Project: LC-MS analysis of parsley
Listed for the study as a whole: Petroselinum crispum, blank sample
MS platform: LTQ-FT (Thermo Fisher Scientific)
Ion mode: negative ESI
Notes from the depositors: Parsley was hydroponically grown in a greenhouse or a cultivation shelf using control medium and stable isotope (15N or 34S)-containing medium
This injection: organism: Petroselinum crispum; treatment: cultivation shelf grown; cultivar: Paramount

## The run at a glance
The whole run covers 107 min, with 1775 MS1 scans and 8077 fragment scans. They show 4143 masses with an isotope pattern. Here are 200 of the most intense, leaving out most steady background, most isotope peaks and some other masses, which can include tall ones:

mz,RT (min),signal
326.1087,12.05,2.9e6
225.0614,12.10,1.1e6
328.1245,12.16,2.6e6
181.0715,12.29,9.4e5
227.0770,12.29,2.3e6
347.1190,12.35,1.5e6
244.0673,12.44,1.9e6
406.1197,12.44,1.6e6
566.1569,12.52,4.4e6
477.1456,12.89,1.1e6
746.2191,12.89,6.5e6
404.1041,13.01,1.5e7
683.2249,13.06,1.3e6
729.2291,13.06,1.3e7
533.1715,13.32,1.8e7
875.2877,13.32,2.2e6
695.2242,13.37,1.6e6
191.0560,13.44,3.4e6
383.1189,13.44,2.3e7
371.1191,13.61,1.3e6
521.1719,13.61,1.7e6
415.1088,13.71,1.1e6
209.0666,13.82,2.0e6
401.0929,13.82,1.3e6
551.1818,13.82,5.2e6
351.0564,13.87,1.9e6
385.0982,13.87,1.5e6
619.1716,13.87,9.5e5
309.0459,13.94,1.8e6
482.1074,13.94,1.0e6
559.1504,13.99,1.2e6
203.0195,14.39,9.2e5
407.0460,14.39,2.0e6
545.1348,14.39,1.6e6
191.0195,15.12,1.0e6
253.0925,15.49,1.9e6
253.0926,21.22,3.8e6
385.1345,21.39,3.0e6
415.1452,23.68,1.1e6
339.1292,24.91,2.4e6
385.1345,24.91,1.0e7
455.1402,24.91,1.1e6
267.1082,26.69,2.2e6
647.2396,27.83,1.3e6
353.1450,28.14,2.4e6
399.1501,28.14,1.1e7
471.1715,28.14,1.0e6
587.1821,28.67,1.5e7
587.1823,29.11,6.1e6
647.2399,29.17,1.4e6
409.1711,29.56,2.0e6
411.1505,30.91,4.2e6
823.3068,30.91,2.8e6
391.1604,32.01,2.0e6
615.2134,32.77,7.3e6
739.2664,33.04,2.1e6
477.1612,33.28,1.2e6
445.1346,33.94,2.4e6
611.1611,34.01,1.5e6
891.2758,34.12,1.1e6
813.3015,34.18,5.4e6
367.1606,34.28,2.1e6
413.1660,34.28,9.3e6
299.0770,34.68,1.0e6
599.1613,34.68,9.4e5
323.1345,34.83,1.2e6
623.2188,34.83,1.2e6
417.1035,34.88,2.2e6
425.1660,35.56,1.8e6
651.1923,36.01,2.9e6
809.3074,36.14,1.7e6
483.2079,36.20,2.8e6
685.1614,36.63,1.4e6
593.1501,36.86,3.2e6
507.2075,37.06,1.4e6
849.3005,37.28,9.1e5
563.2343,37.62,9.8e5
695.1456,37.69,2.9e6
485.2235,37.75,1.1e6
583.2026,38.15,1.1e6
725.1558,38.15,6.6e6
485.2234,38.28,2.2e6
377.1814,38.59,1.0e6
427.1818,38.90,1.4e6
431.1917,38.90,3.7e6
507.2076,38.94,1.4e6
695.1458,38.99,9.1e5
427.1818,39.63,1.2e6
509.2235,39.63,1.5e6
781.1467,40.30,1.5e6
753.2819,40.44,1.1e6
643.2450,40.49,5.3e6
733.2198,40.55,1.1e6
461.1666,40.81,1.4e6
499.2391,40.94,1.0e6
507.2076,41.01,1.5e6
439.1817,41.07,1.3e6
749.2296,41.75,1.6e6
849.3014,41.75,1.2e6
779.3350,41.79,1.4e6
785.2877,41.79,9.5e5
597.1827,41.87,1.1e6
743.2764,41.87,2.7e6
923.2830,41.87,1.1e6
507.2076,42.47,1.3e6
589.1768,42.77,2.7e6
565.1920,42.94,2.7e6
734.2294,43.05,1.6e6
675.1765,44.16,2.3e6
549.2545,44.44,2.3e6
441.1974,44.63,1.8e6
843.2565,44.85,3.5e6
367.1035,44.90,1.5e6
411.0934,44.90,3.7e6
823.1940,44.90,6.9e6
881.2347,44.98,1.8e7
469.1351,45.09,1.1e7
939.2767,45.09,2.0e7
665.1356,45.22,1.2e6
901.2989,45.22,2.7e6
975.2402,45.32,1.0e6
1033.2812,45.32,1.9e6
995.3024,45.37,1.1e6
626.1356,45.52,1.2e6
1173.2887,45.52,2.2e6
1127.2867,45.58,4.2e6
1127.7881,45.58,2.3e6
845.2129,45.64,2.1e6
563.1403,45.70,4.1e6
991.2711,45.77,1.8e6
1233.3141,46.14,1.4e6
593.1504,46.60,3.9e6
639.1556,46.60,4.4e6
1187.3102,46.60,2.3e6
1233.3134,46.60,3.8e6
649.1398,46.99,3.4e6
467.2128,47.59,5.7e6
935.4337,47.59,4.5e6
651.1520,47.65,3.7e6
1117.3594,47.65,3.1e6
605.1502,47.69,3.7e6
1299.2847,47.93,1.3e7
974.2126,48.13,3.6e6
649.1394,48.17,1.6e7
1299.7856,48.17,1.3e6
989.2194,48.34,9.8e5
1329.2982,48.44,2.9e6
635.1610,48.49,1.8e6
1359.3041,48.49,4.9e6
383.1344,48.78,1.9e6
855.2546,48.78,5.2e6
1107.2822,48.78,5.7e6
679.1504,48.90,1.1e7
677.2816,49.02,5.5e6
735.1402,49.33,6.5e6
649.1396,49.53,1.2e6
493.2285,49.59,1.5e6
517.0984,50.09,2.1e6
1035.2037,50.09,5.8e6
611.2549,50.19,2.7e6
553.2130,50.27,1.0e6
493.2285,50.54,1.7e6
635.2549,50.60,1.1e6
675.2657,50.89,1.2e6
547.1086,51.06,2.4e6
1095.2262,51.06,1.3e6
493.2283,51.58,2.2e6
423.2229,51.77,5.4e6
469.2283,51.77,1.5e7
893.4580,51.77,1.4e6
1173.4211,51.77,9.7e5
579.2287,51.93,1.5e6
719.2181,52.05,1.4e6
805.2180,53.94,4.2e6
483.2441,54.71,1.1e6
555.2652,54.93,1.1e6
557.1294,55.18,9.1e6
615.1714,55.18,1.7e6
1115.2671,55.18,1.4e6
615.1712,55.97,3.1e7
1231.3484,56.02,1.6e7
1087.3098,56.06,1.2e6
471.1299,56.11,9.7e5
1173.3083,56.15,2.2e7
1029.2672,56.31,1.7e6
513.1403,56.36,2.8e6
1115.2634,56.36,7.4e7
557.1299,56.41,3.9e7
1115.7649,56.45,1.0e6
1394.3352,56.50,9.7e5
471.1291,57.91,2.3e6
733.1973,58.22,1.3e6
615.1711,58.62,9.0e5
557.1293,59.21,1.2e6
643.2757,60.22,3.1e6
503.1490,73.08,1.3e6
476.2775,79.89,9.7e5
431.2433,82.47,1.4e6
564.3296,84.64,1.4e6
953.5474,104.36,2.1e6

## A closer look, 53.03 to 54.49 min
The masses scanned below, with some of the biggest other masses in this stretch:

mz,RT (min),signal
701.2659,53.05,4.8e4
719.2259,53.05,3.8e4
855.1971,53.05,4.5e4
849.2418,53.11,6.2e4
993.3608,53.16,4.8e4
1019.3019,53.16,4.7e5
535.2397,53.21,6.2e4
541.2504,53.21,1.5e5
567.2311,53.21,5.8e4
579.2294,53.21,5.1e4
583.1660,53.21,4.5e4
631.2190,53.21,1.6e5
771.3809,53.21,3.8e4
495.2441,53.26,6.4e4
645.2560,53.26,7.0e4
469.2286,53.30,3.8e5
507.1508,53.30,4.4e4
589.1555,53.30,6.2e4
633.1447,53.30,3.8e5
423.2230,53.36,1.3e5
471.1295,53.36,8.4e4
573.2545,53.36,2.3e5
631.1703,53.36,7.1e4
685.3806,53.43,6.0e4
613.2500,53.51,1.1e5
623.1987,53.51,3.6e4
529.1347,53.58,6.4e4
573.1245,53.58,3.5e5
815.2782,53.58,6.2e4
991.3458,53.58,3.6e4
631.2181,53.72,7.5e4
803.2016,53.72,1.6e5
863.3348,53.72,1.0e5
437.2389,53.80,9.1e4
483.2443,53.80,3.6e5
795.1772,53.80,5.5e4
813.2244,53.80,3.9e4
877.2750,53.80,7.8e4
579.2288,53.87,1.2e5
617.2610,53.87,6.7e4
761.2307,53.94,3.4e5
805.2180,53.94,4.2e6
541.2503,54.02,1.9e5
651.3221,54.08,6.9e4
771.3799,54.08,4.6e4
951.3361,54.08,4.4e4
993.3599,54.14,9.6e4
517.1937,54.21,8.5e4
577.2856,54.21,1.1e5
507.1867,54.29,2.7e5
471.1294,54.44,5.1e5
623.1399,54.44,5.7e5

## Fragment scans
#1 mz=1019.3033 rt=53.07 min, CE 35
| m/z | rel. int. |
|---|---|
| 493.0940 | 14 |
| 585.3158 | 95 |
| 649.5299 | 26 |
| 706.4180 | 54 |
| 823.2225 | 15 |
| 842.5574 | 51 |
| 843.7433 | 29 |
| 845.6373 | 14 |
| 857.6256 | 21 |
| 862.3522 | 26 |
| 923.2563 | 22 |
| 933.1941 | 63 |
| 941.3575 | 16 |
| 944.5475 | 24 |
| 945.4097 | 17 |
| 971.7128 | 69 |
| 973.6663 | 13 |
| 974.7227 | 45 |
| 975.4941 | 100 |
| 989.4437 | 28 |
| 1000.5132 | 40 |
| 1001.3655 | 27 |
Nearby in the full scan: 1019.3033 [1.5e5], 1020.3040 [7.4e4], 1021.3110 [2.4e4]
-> Best ion formula, uncertain: C47H55O25-. Some main peaks are unassigned, so the spectrum may be mixed.

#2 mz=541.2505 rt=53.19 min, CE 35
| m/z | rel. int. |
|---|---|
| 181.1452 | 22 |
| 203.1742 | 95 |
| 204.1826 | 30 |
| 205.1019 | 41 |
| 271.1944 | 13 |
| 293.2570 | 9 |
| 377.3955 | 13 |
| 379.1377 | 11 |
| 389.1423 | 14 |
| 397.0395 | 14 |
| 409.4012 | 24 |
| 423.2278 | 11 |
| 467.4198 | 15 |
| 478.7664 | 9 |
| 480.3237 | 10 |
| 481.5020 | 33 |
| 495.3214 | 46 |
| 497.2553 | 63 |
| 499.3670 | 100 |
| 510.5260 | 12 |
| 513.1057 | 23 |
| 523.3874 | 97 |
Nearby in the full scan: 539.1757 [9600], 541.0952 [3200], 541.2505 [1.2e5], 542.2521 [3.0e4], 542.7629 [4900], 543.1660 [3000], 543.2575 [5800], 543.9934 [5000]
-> Best ion formula, uncertain: C23H41O14-. A better scan would help confirm this. Some main peaks are unassigned, so the spectrum may be mixed.

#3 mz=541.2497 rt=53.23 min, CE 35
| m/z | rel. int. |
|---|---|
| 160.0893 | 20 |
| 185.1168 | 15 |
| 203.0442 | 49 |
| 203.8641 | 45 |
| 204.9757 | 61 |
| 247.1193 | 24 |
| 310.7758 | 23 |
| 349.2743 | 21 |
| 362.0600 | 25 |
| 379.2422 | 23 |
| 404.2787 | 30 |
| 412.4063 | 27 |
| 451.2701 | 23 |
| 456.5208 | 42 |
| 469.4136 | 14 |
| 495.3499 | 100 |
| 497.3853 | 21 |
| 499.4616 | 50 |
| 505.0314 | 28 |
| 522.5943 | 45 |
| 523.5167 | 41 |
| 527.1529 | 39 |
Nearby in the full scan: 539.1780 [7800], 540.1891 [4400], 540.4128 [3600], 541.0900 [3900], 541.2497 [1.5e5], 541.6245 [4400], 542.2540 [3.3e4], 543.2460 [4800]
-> Best ion formula, uncertain: C23H41O14-. Some main peaks are unassigned, so the spectrum may be mixed.

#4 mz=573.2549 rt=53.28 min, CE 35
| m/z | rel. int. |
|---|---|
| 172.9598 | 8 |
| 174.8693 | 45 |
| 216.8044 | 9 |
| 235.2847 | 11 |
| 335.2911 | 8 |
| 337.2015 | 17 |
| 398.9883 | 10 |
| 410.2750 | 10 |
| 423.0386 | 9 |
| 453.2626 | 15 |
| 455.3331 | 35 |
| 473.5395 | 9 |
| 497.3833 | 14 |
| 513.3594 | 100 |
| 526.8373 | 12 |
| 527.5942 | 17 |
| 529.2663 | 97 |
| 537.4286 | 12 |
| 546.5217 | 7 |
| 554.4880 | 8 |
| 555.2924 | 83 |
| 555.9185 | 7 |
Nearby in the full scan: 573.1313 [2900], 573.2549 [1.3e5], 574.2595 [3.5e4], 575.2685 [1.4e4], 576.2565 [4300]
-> Best ion formula, uncertain: C27H41O13-. Some main peaks are unassigned, so the spectrum may be mixed.

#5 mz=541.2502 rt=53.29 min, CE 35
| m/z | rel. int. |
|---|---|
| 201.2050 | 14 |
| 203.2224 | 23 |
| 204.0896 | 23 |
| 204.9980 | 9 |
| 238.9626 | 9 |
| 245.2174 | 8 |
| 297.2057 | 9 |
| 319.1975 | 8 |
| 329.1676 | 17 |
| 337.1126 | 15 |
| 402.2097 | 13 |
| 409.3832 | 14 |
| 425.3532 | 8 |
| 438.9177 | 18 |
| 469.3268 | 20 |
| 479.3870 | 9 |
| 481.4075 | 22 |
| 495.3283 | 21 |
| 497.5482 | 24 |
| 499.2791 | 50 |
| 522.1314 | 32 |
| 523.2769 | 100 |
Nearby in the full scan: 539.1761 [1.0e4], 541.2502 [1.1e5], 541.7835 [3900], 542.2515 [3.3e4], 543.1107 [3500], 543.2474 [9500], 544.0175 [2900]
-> Best ion formula, uncertain: C23H41O14-. A better scan would help confirm this. Some main peaks are unassigned, so the spectrum may be mixed.

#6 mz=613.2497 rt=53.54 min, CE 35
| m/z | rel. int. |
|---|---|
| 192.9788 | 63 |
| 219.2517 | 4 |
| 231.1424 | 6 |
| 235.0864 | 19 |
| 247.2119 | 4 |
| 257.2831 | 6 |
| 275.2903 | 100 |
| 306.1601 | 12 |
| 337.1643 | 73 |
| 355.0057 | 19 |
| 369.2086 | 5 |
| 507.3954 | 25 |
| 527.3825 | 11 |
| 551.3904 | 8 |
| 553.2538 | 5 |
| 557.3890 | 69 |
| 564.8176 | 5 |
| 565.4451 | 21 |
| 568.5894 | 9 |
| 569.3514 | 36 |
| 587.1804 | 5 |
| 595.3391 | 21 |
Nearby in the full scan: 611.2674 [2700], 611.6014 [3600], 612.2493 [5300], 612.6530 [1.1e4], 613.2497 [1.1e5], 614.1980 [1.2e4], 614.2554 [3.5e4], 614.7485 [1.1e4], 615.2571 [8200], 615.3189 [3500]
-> Best ion formula, uncertain: C29H41O14-. Some main peaks are unassigned, so the spectrum may be mixed.

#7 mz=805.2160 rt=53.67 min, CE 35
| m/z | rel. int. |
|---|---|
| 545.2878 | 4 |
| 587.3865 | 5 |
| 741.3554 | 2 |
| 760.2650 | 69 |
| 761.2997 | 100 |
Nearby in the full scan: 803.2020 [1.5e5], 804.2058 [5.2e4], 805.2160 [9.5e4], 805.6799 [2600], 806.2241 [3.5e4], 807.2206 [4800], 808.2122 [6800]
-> Best ion formula, uncertain: C37H41O20-. A better scan would help confirm this. Some main peaks are unassigned, so the spectrum may be mixed.

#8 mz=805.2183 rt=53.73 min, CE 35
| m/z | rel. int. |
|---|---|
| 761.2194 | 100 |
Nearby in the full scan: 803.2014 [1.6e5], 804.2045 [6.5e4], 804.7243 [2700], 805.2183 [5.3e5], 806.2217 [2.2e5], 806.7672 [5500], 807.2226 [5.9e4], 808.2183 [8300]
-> Best ion formula, uncertain: C37H41O20-. A better scan would help confirm this.

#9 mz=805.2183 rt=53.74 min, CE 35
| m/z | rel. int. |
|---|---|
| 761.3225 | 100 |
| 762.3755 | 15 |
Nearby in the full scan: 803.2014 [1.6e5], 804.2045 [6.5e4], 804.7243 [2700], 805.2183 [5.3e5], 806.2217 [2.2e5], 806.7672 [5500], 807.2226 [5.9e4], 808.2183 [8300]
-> Best ion formula, uncertain: C37H41O20-. A better scan would help confirm this. Some main peaks are unassigned, so the spectrum may be mixed.

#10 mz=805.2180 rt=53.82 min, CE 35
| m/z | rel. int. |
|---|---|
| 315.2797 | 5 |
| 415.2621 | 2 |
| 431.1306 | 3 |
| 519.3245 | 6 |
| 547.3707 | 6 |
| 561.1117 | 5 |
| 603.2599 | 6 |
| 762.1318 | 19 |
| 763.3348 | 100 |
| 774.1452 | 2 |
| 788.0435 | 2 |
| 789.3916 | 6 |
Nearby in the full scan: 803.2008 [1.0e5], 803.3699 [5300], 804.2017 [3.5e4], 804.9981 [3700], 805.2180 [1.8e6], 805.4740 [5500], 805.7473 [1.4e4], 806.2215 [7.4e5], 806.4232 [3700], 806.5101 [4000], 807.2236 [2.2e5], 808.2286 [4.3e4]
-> Best ion formula, uncertain: C37H41O20-. A better scan would help confirm this. Some main peaks are unassigned, so the spectrum may be mixed.

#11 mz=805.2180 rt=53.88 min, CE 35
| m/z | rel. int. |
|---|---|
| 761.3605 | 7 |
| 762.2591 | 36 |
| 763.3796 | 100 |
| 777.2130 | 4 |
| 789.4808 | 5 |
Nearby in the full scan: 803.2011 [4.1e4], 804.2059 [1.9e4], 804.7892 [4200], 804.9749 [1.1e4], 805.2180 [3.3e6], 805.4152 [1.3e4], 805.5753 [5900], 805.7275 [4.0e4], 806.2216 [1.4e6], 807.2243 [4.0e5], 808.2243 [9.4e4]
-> Best ion formula, uncertain: C37H41O20-. A better scan would help confirm this. Some main peaks are unassigned, so the spectrum may be mixed.

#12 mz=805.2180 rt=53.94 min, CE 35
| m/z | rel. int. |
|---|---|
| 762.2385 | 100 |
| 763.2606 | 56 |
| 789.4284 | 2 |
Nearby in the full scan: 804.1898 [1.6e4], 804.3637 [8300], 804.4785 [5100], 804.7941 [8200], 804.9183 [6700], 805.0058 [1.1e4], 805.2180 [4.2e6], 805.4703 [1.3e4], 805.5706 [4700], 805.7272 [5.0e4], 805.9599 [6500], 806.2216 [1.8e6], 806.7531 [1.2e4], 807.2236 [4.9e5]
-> Best ion formula, uncertain: C37H41O20-. A better scan would help confirm this. Some main peaks are unassigned, so the spectrum may be mixed.

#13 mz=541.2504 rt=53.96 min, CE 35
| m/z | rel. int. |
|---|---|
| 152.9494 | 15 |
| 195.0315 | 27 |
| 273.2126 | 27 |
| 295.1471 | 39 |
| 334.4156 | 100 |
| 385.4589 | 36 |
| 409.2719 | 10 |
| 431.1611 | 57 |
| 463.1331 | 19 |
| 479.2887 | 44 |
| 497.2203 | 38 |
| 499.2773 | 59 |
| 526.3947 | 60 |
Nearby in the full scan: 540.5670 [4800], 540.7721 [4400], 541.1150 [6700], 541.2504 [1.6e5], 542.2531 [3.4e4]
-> The ion is C23H41O14-. A better scan would help confirm this. Some main peaks are unassigned, so the spectrum may be mixed.

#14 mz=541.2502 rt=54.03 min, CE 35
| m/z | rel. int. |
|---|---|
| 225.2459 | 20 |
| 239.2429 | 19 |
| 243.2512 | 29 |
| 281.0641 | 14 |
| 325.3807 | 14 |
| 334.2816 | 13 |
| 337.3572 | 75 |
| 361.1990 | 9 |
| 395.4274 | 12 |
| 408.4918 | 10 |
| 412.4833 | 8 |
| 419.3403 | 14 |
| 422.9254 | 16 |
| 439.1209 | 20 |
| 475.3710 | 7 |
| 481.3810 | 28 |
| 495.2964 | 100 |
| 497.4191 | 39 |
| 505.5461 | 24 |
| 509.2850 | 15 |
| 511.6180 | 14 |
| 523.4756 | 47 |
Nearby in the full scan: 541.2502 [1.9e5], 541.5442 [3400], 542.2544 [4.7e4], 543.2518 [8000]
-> The ion is C23H41O14-. A better scan would help confirm this. Some main peaks are unassigned, so the spectrum may be mixed.

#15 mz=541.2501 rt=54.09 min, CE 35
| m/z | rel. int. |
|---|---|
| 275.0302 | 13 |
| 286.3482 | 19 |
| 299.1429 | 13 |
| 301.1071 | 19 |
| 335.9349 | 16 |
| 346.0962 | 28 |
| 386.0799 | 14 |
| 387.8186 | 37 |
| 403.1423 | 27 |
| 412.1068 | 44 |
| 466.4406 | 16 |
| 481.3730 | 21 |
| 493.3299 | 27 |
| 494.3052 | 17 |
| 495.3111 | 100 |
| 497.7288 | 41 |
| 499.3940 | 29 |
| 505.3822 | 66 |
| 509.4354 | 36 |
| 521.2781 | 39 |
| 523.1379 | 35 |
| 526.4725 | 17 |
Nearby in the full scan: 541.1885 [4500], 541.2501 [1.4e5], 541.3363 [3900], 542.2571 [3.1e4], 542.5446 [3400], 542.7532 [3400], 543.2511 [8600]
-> The ion is C23H41O14-. A better scan would help confirm this. Some main peaks are unassigned, so the spectrum may be mixed.

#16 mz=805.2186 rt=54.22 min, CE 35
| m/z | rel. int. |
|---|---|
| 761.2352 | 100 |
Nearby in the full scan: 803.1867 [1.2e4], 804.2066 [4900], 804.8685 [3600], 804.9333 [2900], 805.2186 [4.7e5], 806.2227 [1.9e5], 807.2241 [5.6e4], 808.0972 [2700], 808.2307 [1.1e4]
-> Best ion formula, uncertain: C37H41O20-. A better scan would help confirm this.

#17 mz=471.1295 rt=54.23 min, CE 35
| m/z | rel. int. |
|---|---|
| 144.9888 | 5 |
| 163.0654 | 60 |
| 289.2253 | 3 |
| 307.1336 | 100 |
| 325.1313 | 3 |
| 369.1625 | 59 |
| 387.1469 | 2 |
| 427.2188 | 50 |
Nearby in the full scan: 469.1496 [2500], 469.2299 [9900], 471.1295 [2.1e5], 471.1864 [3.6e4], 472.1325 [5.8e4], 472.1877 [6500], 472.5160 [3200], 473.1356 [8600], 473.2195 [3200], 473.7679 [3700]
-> The ion is C24H23O10-. A better scan would help confirm this. Some main peaks are unassigned, so the spectrum may be mixed.

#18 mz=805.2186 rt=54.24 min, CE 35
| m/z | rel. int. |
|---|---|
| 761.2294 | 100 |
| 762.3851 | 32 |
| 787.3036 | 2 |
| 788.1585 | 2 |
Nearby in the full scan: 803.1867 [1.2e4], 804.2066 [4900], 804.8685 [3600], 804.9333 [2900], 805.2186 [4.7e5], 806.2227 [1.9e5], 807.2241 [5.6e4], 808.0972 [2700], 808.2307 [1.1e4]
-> Best ion formula, uncertain: C37H41O20-. (p = 0.59).
Annotated peaks: 761.2294 = C36H41O18- (CO2 lost)

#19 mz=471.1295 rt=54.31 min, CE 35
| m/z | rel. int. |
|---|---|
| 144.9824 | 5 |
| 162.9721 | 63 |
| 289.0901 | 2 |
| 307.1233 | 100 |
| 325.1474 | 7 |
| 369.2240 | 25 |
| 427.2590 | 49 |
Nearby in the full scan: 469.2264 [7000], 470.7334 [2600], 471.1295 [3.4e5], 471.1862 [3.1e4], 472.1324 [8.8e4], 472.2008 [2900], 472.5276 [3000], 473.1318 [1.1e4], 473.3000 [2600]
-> The ion is C24H23O10-. A better scan would help confirm this. Some main peaks are unassigned, so the spectrum may be mixed.

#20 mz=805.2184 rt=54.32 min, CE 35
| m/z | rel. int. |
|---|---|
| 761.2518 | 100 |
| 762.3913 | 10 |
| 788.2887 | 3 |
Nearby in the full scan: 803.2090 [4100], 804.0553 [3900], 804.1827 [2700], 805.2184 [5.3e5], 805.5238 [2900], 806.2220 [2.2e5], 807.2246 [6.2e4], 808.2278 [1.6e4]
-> Best ion formula, uncertain: C37H41O20-. A better scan would help confirm this. Some main peaks are unassigned, so the spectrum may be mixed.

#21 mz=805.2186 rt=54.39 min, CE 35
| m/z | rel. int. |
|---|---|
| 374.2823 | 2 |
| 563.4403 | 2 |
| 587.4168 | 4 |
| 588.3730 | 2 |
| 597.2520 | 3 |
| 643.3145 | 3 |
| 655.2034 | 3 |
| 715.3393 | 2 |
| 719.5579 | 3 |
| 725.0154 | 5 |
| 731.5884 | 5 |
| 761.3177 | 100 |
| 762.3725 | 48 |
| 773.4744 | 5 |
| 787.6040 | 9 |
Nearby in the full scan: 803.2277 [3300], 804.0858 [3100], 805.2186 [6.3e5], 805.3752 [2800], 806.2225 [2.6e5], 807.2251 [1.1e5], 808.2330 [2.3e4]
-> Best ion formula, uncertain: C37H41O20-. A better scan would help confirm this. Some main peaks are unassigned, so the spectrum may be mixed.

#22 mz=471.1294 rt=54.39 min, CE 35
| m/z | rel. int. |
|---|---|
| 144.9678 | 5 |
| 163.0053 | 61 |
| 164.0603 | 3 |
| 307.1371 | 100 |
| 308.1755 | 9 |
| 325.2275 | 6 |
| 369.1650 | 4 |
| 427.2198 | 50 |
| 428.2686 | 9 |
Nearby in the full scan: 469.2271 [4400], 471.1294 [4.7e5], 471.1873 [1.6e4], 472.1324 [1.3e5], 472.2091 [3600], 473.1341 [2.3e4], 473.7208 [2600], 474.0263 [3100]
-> The ion is C24H23O10-. A better scan would help confirm this. Some main peaks are unassigned, so the spectrum may be mixed.

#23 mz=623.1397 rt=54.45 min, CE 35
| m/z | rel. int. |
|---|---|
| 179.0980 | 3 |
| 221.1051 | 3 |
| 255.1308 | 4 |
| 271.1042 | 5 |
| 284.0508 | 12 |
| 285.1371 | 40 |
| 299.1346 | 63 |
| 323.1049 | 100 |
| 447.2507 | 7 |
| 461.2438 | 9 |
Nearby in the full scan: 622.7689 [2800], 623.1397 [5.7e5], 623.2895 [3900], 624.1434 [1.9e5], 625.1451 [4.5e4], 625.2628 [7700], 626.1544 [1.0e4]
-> The ion is C31H27O14-. A better scan would help confirm this.

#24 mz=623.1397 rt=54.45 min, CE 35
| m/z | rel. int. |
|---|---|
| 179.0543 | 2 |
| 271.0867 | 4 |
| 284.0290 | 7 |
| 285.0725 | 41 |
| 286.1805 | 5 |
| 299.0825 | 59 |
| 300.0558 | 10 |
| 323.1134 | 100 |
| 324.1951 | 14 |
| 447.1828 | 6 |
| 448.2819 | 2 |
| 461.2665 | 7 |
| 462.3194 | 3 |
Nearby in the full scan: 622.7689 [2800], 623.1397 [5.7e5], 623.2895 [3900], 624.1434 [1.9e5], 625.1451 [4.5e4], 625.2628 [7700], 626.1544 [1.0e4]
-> The ion is C31H27O14-. A better scan would help confirm this.

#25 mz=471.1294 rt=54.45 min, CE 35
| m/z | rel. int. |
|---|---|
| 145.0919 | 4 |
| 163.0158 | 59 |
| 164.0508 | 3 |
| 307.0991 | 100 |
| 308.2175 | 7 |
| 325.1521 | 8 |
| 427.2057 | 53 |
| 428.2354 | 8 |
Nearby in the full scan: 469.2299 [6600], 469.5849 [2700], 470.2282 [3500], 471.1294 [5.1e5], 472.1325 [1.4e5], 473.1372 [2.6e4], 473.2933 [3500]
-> The ion is C24H23O10-. A better scan would help confirm this. Some main peaks are unassigned, so the spectrum may be mixed.

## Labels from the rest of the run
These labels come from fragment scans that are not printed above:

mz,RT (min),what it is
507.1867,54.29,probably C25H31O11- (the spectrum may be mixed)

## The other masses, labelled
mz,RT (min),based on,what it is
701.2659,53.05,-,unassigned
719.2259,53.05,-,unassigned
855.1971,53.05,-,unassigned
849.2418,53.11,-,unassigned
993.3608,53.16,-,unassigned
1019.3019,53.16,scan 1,tentatively C47H55O25- (the spectrum may be mixed)
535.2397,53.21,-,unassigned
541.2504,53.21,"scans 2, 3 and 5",tentatively C23H41O14- (the spectrum may be mixed)
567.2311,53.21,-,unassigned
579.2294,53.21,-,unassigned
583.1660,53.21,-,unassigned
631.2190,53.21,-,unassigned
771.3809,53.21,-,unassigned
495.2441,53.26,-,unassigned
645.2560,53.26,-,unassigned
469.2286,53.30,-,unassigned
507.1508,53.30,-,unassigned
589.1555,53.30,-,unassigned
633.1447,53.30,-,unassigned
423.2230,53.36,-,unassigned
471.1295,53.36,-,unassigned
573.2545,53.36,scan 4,tentatively C27H41O13- (the spectrum may be mixed)
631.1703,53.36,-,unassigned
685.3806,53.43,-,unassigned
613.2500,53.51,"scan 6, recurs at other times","tentatively C29H41O14- (the spectrum may be mixed) (perhaps background, or a peak's tail)"
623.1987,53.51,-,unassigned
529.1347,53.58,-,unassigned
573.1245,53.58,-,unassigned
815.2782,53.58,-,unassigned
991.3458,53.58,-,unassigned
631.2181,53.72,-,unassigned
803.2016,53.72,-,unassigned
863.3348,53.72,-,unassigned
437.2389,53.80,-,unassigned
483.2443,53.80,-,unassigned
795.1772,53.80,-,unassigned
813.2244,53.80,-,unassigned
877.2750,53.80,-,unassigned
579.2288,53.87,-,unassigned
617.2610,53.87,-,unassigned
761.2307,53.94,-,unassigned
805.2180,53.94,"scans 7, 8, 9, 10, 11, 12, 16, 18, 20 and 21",tentatively C37H41O20- (the spectrum may be mixed)
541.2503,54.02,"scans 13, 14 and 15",probably C23H41O14- (the spectrum may be mixed)
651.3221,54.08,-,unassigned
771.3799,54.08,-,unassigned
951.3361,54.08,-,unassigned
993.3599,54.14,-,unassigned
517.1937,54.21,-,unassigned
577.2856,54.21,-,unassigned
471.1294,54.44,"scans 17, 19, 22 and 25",probably C24H23O10- (the spectrum may be mixed)
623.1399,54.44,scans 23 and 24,probably C31H27O14-